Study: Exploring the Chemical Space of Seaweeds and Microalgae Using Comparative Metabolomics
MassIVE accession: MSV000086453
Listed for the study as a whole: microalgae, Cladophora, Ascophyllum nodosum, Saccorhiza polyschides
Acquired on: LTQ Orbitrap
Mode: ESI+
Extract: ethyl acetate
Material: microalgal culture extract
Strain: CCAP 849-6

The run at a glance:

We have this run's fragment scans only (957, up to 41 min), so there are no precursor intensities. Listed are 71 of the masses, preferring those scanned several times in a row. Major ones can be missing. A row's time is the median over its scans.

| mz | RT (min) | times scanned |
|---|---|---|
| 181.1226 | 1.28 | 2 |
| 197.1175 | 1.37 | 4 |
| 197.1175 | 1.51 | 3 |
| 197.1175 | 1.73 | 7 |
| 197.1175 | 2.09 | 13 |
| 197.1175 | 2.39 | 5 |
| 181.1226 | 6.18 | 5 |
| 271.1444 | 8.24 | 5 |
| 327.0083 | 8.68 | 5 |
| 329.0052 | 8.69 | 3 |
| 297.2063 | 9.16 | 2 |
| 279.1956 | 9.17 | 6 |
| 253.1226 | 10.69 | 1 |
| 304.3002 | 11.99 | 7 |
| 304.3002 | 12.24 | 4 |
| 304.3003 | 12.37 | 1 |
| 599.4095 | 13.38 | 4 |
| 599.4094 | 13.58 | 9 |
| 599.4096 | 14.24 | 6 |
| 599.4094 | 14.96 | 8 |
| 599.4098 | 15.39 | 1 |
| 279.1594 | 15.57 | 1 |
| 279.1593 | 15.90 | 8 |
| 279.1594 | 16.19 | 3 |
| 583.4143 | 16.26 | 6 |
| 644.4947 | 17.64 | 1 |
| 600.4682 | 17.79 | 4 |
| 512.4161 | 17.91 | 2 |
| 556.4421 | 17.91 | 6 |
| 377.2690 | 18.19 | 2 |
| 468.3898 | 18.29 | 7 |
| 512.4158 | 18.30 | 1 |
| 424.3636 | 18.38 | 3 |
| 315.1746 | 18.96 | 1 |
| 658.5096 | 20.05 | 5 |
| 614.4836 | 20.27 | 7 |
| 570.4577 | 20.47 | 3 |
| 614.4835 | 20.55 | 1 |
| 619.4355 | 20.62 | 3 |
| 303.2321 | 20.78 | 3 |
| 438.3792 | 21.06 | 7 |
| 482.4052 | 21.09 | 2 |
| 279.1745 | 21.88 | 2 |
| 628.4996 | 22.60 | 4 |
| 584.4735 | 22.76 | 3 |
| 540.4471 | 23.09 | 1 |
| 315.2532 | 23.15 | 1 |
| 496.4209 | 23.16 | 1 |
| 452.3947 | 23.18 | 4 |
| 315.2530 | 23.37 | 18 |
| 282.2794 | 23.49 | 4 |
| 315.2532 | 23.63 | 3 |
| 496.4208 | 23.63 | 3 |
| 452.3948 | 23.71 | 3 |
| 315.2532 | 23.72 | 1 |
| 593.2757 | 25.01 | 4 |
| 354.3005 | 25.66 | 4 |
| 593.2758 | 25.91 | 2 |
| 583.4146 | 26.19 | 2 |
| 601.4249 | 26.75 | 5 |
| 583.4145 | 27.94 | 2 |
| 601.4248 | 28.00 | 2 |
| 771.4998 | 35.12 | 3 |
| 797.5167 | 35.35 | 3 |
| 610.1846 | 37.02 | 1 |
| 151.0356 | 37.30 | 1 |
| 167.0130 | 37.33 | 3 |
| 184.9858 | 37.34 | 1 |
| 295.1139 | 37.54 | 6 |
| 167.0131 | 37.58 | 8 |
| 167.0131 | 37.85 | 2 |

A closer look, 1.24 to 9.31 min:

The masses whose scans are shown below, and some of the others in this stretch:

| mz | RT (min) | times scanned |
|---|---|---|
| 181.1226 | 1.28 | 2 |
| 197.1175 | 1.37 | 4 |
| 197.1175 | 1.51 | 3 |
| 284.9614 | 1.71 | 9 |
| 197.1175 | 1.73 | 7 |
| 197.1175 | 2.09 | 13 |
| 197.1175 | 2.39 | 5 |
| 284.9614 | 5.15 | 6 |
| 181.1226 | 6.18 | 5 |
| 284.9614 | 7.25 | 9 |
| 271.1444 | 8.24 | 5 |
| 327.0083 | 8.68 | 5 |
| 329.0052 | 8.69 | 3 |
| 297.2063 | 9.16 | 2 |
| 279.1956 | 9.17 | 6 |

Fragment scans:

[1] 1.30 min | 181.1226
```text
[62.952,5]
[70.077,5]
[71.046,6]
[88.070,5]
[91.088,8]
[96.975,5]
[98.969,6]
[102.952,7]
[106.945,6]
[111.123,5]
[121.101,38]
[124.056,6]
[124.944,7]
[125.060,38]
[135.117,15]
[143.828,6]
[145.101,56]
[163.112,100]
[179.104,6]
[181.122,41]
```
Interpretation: Ion C11H17O2+, likely [M+H]+ of C11H16O2; structure open. Confidence 0.87.
Annotated peaks:
181.122: C11H17O2+ (precursor)
163.112: C11H15O+ (H2O lost)
145.101: C11H13+ (2 H2O lost)
135.117: C10H15+ (CH2O2 lost)
125.060: C7H9O2+ (C4H8 lost)
121.101: C9H13+ (C2H4O2 lost)
Ranked candidates for C11H16O2 [M+H]+:
Dihydroactinidiolide, CC1(C)CCCC2(C)OC(=O)C=C12 (0.43)
6-methyl-3-methylidene-1-oxaspiro[4.5]decan-2-one, C=C1CC2(CCCCC2C)OC1=O (0.13)
CC1=CC2OC(=O)CCC2(C)CC1 (in silico) (0.03)
something else (0.41)

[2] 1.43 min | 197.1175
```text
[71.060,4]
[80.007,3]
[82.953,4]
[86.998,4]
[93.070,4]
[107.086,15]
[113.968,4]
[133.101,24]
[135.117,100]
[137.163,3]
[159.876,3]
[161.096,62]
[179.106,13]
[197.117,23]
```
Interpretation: Level 3: C11H16O3 | [M+H]+ | Loliolide or isomer | CC1(C)CC(O)CC2(C)OC(=O)C=C12. Compound class: Organoheterocyclic compounds / Benzofurans.
Annotated peaks:
197.117: C11H17O3+ (precursor)
179.106: C11H15O2+ (H2O lost)
161.096: C11H13O+ (2 H2O lost)
135.117: C10H15+ (CH2O3 lost)
133.101: C10H13+ (CH2O2 + H2O lost)
107.086: C8H11+ (C3H6O3 lost)
93.070: C7H9+

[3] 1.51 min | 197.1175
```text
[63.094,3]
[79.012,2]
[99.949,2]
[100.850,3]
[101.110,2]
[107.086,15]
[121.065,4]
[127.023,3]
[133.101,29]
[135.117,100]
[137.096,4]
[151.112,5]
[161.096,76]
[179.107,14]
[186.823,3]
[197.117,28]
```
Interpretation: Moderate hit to Loliolide, CC1(C)CC(O)CC2(C)OC(=O)C=C12; C11H16O3 as [M+H]+. The formula is firmer than the structure. Compound class: Organoheterocyclic compounds > Benzofurans.
Annotated peaks:
197.117: C11H17O3+ (precursor)
179.107: C11H15O2+ (H2O lost)
161.096: C11H13O+ (2 H2O lost)
151.112: C10H15O+ (CH2O2 lost)
137.096: C9H13O+ (C2H4O2 lost)
135.117: C10H15+ (CH2O3 lost)
133.101: C10H13+ (CH2O2 + H2O lost)
121.065: C8H9O+ (C3H8O2 lost)
107.086: C8H11+ (C3H6O3 lost)

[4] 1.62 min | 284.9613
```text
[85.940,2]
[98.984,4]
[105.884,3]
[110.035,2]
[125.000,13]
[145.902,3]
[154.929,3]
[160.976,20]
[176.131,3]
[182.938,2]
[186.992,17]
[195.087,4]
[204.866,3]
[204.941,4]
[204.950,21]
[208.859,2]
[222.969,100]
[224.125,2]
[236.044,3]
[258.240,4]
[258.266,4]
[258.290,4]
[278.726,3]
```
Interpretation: Formula C6H12Cl3O4P, ion [M+H]+. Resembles Tris(2-chloroethyl) phosphate (O=P(OCCCl)(OCCCl)OCCCl) but not peak for peak; possibly an isomer.

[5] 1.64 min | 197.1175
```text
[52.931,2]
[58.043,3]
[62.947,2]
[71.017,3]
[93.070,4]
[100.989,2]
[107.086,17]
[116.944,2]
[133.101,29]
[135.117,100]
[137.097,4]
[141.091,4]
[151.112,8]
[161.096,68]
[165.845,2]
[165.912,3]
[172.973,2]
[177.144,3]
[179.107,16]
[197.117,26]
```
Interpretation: [M+H]+ of C11H16O3. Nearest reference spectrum Loliolide, CC1(C)CC(O)CC2(C)OC(=O)C=C12; the fit is partial, so an isomer is as likely.
Annotated peaks:
197.117: C11H17O3+ (precursor)
179.107: C11H15O2+ (H2O lost)
161.096: C11H13O+ (2 H2O lost)
151.112: C10H15O+ (CH2O2 lost)
137.097: C9H13O+ (C2H4O2 lost)
135.117: C10H15+ (CH2O3 lost)
133.101: C10H13+ (CH2O2 + H2O lost)
107.086: C8H11+ (C3H6O3 lost)
93.070: C7H9+

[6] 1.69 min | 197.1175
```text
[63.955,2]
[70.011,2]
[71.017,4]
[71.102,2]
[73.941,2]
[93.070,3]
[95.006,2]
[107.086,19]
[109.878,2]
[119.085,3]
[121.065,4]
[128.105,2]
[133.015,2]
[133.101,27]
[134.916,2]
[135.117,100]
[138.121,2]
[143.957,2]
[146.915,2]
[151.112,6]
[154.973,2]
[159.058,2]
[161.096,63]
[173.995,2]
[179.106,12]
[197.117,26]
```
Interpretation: C11H16O3, [M+H]+: Loliolide or an isomer (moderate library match). CC1(C)CC(O)CC2(C)OC(=O)C=C12.
Annotated peaks:
197.117: C11H17O3+ (precursor)
179.106: C11H15O2+ (H2O lost)
161.096: C11H13O+ (2 H2O lost)
151.112: C10H15O+ (CH2O2 lost)
135.117: C10H15+ (CH2O3 lost)
133.101: C10H13+ (CH2O2 + H2O lost)
121.065: C8H9O+ (C3H8O2 lost)
119.085: C9H11+ (C2H6O3 lost)
107.086: C8H11+ (C3H6O3 lost)
93.070: C7H9+

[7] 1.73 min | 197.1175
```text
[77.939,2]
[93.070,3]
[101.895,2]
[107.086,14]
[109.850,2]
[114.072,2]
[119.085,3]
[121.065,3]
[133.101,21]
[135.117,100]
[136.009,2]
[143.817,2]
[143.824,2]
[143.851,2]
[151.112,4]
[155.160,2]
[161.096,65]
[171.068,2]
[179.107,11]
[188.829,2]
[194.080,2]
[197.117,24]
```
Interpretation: [M+H]+ of C11H16O3. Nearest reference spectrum Loliolide, CC1(C)CC(O)CC2(C)OC(=O)C=C12; the fit is partial, so an isomer is as likely. Belongs to Benzofurans.
Annotated peaks:
197.117: C11H17O3+ (precursor)
179.107: C11H15O2+ (H2O lost)
161.096: C11H13O+ (2 H2O lost)
151.112: C10H15O+ (CH2O2 lost)
135.117: C10H15+ (CH2O3 lost)
133.101: C10H13+ (CH2O2 + H2O lost)
121.065: C8H9O+ (C3H8O2 lost)
119.085: C9H11+ (C2H6O3 lost)
107.086: C8H11+ (C3H6O3 lost)
93.070: C7H9+

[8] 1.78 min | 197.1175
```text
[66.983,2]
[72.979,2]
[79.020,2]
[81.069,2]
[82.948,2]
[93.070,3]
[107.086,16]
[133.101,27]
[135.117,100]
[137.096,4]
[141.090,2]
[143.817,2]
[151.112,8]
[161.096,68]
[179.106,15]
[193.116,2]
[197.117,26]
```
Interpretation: C11H16O3, [M+H]+: Loliolide or an isomer (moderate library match). CC1(C)CC(O)CC2(C)OC(=O)C=C12.
Annotated peaks:
197.117: C11H17O3+ (precursor)
179.106: C11H15O2+ (H2O lost)
161.096: C11H13O+ (2 H2O lost)
151.112: C10H15O+ (CH2O2 lost)
137.096: C9H13O+ (C2H4O2 lost)
135.117: C10H15+ (CH2O3 lost)
133.101: C10H13+ (CH2O2 + H2O lost)
107.086: C8H11+ (C3H6O3 lost)
93.070: C7H9+
81.069: C6H9+

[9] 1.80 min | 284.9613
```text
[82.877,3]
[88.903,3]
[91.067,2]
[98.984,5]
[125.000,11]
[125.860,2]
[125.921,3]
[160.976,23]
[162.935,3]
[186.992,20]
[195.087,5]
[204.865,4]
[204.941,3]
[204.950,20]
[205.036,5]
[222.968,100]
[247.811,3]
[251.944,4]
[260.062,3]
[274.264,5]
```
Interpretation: Formula C6H12Cl3O4P, ion [M+H]+. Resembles Tris(2-chloroethyl) phosphate (O=P(OCCCl)(OCCCl)OCCCl) but not peak for peak; possibly an isomer.

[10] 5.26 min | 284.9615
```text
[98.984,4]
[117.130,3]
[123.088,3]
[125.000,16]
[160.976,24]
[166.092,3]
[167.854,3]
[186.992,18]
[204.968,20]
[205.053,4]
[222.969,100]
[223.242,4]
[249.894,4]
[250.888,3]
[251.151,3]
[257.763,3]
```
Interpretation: [M+H]+, C6H12Cl3O4P, O=P(OCCCl)(OCCCl)OCCCl, Tris(2-chloroethyl) phosphate [level 2]. (Organic acids and derivatives > Organic phosphoric acids and derivatives)

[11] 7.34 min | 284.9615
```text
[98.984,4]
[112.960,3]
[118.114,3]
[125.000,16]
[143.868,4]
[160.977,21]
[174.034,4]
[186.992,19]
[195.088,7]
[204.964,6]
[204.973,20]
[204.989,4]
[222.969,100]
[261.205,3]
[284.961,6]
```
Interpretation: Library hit: Tris(2-chloroethyl) phosphate; C6H12Cl3O4P; [M+H]+; O=P(OCCCl)(OCCCl)OCCCl.

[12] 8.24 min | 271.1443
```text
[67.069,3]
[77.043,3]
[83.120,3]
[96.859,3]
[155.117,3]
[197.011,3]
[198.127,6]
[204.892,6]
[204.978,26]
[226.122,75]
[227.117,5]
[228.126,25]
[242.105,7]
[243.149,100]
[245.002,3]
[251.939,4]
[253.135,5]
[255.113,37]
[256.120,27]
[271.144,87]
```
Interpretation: Ion C16H19N2O2+, likely [M+H]+ of C16H18N2O2; structure open. Confidence 0.90.
Annotated peaks:
271.144: C16H19N2O2+ (precursor)
256.120: C15H16N2O2+•
255.113: C15H15N2O2+ (CH4 lost)
243.149: C15H19N2O+ (CO lost)
228.126: C14H16N2O+•
226.122: C15H16NO+ (CH3NO lost)
198.127: C14H16N+ (C2H3NO2 lost)

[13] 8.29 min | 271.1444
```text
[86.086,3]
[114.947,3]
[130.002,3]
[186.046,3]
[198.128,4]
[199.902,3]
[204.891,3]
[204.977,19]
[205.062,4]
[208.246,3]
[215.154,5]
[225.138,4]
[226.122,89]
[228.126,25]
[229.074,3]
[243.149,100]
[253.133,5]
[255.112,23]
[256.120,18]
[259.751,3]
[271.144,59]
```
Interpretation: Ion C16H19N2O2+, likely [M+H]+ of C16H18N2O2; structure open. Confidence 0.91.
Annotated peaks:
271.144: C16H19N2O2+ (precursor)
256.120: C15H16N2O2+•
255.112: C15H15N2O2+ (CH4 lost)
253.133: C16H17N2O+ (H2O lost)
243.149: C15H19N2O+ (CO lost)
226.122: C15H16NO+ (CH3NO lost)
215.154: C14H19N2+ (C2O2 lost)
198.128: C14H16N+ (C2H3NO2 lost)

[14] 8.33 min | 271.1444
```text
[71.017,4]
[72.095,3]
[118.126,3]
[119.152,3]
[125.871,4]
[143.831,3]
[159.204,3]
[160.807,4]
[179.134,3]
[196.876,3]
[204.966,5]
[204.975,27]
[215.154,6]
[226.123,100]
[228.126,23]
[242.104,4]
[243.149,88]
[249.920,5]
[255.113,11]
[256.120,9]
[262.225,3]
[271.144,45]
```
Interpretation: Ion C16H19N2O2+, likely [M+H]+ of C16H18N2O2; structure open. Confidence 0.90.
Annotated peaks:
271.144: C16H19N2O2+ (precursor)
255.113: C15H15N2O2+ (CH4 lost)
243.149: C15H19N2O+ (CO lost)
226.123: C15H16NO+ (CH3NO lost)
215.154: C14H19N2+ (C2O2 lost)

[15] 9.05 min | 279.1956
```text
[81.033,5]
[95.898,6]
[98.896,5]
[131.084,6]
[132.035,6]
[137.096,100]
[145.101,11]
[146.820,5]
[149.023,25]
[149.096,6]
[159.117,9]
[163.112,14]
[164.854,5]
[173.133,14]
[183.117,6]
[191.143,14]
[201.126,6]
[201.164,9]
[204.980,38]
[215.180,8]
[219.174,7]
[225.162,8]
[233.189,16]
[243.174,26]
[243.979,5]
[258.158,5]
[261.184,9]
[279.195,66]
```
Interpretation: The ion is C17H27O3+. Confidence 1.00.
Annotated peaks:
279.195: C17H27O3+ (precursor)
261.184: C17H25O2+ (H2O lost)
243.174: C17H23O+ (2 H2O lost)
233.189: C16H25O+ (CH2O2 lost)
219.174: C15H23O+ (C2H4O2 lost)
215.180: C16H23+ (CH2O2 + H2O lost)
201.164: C15H21+ (C2H6O3 lost)
191.143: C13H19O+ (C4H8O2 lost)
183.117: C14H15+
173.133: C13H17+
163.112: C11H15O+
159.117: C12H15+
149.096: C10H13O+
145.101: C11H13+
137.096: C9H13O+
81.033: C5H5O+

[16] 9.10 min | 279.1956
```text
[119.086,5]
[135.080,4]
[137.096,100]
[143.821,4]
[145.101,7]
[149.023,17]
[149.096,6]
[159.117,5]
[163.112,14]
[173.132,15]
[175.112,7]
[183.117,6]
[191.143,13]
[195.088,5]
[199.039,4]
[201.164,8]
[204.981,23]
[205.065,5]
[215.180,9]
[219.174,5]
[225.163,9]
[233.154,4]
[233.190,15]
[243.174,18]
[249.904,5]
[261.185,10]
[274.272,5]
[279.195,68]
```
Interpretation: The ion is C17H27O3+. Confidence 1.00.
Annotated peaks:
279.195: C17H27O3+ (precursor)
261.185: C17H25O2+ (H2O lost)
243.174: C17H23O+ (2 H2O lost)
233.190: C16H25O+ (CH2O2 lost)
233.154: C15H21O2+ (C2H6O lost)
225.163: C17H21+ (3 H2O lost)
219.174: C15H23O+ (C2H4O2 lost)
215.180: C16H23+ (CH2O2 + H2O lost)
201.164: C15H21+ (C2H6O3 lost)
191.143: C13H19O+ (C4H8O2 lost)
183.117: C14H15+
175.112: C12H15O+
173.132: C13H17+
163.112: C11H15O+
159.117: C12H15+
149.096: C10H13O+
145.101: C11H13+
137.096: C9H13O+
119.086: C9H11+

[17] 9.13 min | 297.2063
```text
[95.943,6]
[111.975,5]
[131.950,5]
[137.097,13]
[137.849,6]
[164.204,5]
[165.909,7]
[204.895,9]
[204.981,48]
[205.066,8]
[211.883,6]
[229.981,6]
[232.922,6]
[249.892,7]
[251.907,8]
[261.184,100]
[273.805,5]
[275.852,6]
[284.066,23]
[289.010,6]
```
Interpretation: The ion is C17H29O4+. Another ion of the same compound would help confirm this. Confidence 0.95.
Annotated peaks:
261.184: C17H25O2+ (2 H2O lost)
137.097: C9H13O+

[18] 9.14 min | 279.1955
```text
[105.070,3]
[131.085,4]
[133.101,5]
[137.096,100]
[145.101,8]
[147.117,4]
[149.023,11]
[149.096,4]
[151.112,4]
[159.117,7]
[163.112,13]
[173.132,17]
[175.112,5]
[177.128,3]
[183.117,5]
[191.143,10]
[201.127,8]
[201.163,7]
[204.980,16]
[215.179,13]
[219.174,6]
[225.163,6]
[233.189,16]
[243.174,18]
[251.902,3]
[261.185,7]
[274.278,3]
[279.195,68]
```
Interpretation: The ion is C17H27O3+. Confidence 1.00.
Annotated peaks:
279.195: C17H27O3+ (precursor)
261.185: C17H25O2+ (H2O lost)
243.174: C17H23O+ (2 H2O lost)
233.189: C16H25O+ (CH2O2 lost)
225.163: C17H21+ (3 H2O lost)
219.174: C15H23O+ (C2H4O2 lost)
215.179: C16H23+ (CH2O2 + H2O lost)
201.163: C15H21+ (C2H6O3 lost)
201.127: C14H17O+
191.143: C13H19O+ (C4H8O2 lost)
183.117: C14H15+
175.112: C12H15O+
173.132: C13H17+
163.112: C11H15O+
159.117: C12H15+
149.096: C10H13O+
147.117: C11H15+
145.101: C11H13+
137.096: C9H13O+
133.101: C10H13+

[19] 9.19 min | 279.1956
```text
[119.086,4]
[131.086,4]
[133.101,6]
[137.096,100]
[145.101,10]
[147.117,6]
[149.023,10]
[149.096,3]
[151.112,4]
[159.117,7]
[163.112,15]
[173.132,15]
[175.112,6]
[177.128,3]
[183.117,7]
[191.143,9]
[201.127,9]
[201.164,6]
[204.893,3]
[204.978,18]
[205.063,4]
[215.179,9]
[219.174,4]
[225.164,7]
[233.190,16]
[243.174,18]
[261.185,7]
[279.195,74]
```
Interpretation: The ion is C17H27O3+. Confidence 1.00.
Annotated peaks:
279.195: C17H27O3+ (precursor)
261.185: C17H25O2+ (H2O lost)
243.174: C17H23O+ (2 H2O lost)
233.190: C16H25O+ (CH2O2 lost)
225.164: C17H21+ (3 H2O lost)
219.174: C15H23O+ (C2H4O2 lost)
215.179: C16H23+ (CH2O2 + H2O lost)
201.164: C15H21+ (C2H6O3 lost)
201.127: C14H17O+
191.143: C13H19O+ (C4H8O2 lost)
183.117: C14H15+
175.112: C12H15O+
173.132: C13H17+
163.112: C11H15O+
159.117: C12H15+
151.112: C10H15O+
147.117: C11H15+
145.101: C11H13+
137.096: C9H13O+
133.101: C10H13+

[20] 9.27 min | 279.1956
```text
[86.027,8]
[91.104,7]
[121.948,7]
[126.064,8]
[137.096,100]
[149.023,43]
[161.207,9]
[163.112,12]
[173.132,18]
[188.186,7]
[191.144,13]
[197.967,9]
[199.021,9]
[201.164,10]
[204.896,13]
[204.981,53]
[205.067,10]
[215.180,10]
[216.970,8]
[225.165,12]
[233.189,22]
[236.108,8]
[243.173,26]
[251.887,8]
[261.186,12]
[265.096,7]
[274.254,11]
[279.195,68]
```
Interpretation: The ion is C17H27O3+. Confidence 0.99.
Annotated peaks:
279.195: C17H27O3+ (precursor)
261.186: C17H25O2+ (H2O lost)
233.189: C16H25O+ (CH2O2 lost)
215.180: C16H23+ (CH2O2 + H2O lost)
201.164: C15H21+ (C2H6O3 lost)
191.144: C13H19O+ (C4H8O2 lost)
173.132: C13H17+
163.112: C11H15O+
137.096: C9H13O+

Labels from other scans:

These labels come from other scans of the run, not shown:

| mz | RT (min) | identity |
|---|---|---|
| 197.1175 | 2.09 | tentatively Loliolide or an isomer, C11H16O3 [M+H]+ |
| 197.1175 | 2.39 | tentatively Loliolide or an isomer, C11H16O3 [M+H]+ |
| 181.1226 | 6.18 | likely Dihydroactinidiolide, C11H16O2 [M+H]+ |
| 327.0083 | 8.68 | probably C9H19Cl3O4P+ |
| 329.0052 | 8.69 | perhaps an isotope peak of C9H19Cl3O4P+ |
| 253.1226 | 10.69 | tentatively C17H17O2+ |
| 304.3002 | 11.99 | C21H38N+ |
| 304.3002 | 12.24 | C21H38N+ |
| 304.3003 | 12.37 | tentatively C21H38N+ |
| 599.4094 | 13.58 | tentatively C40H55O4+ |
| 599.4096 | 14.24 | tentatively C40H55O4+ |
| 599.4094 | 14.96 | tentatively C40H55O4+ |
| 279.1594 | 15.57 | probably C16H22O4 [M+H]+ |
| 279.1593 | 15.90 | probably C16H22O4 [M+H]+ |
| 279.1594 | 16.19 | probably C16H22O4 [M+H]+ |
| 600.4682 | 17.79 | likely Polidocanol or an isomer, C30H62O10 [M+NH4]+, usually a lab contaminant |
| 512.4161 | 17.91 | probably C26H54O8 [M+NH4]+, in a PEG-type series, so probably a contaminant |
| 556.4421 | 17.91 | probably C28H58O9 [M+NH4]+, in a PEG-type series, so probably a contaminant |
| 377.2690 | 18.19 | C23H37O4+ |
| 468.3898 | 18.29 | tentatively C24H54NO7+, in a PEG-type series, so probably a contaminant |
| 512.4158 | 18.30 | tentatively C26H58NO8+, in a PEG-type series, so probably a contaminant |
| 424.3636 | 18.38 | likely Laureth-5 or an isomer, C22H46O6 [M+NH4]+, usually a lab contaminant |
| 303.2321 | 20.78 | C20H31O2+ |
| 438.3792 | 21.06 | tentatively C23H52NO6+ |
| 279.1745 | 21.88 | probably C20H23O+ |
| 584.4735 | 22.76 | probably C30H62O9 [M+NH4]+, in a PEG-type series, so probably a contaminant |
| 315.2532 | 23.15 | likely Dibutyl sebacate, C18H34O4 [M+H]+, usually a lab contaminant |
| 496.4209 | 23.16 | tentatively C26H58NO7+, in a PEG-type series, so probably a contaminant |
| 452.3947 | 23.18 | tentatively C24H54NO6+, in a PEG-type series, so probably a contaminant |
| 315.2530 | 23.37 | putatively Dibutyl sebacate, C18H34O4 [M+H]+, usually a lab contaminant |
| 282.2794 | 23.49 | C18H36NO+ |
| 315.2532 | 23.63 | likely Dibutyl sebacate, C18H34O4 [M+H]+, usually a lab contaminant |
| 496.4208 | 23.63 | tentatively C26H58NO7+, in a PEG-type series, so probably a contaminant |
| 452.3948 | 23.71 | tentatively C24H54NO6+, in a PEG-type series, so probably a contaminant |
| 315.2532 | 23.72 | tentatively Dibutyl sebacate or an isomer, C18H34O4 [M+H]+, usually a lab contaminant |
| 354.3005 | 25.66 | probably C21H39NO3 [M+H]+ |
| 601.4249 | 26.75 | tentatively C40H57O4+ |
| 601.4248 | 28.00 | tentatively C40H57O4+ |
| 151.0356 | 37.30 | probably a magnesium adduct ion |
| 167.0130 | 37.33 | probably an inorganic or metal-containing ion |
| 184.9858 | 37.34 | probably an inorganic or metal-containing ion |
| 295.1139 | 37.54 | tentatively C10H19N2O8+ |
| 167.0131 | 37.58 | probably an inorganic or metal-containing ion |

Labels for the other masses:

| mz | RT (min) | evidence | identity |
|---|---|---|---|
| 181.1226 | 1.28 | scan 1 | probably C11H16O2 [M+H]+ |
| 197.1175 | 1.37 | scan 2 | tentatively Loliolide or an isomer, C11H16O3 [M+H]+ |
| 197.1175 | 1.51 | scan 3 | tentatively Loliolide or an isomer, C11H16O3 [M+H]+ |
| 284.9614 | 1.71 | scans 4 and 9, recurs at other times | tentatively Tris(2-chloroethyl) phosphate or an isomer, C6H12Cl3O4P [M+H]+, usually a lab contaminant (perhaps background, or a peak's tail) |
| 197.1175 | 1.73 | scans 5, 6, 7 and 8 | tentatively Loliolide or an isomer, C11H16O3 [M+H]+ |
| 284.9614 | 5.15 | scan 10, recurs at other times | putatively Tris(2-chloroethyl) phosphate, C6H12Cl3O4P [M+H]+, usually a lab contaminant (perhaps background, or a peak's tail) |
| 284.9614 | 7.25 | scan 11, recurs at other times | putatively Tris(2-chloroethyl) phosphate, C6H12Cl3O4P [M+H]+, usually a lab contaminant (perhaps background, or a peak's tail) |
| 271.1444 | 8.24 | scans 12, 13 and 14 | probably C16H18N2O2 [M+H]+ |
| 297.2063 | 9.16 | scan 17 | probably C17H29O4+ |
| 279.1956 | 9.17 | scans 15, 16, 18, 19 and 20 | C17H27O3+ |
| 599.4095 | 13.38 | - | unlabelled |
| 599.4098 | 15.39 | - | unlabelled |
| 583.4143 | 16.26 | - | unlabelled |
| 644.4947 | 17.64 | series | probably an ethoxylated polymer, one of a series with steps of C2H4O |
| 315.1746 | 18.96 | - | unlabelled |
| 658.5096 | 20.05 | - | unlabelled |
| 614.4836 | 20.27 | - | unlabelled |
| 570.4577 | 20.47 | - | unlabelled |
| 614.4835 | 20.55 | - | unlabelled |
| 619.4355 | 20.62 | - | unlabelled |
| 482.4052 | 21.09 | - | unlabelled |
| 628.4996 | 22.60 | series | probably an ethoxylated polymer, one of a series with steps of C2H4O |
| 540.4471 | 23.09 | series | probably an ethoxylated polymer, one of a series with steps of C2H4O |
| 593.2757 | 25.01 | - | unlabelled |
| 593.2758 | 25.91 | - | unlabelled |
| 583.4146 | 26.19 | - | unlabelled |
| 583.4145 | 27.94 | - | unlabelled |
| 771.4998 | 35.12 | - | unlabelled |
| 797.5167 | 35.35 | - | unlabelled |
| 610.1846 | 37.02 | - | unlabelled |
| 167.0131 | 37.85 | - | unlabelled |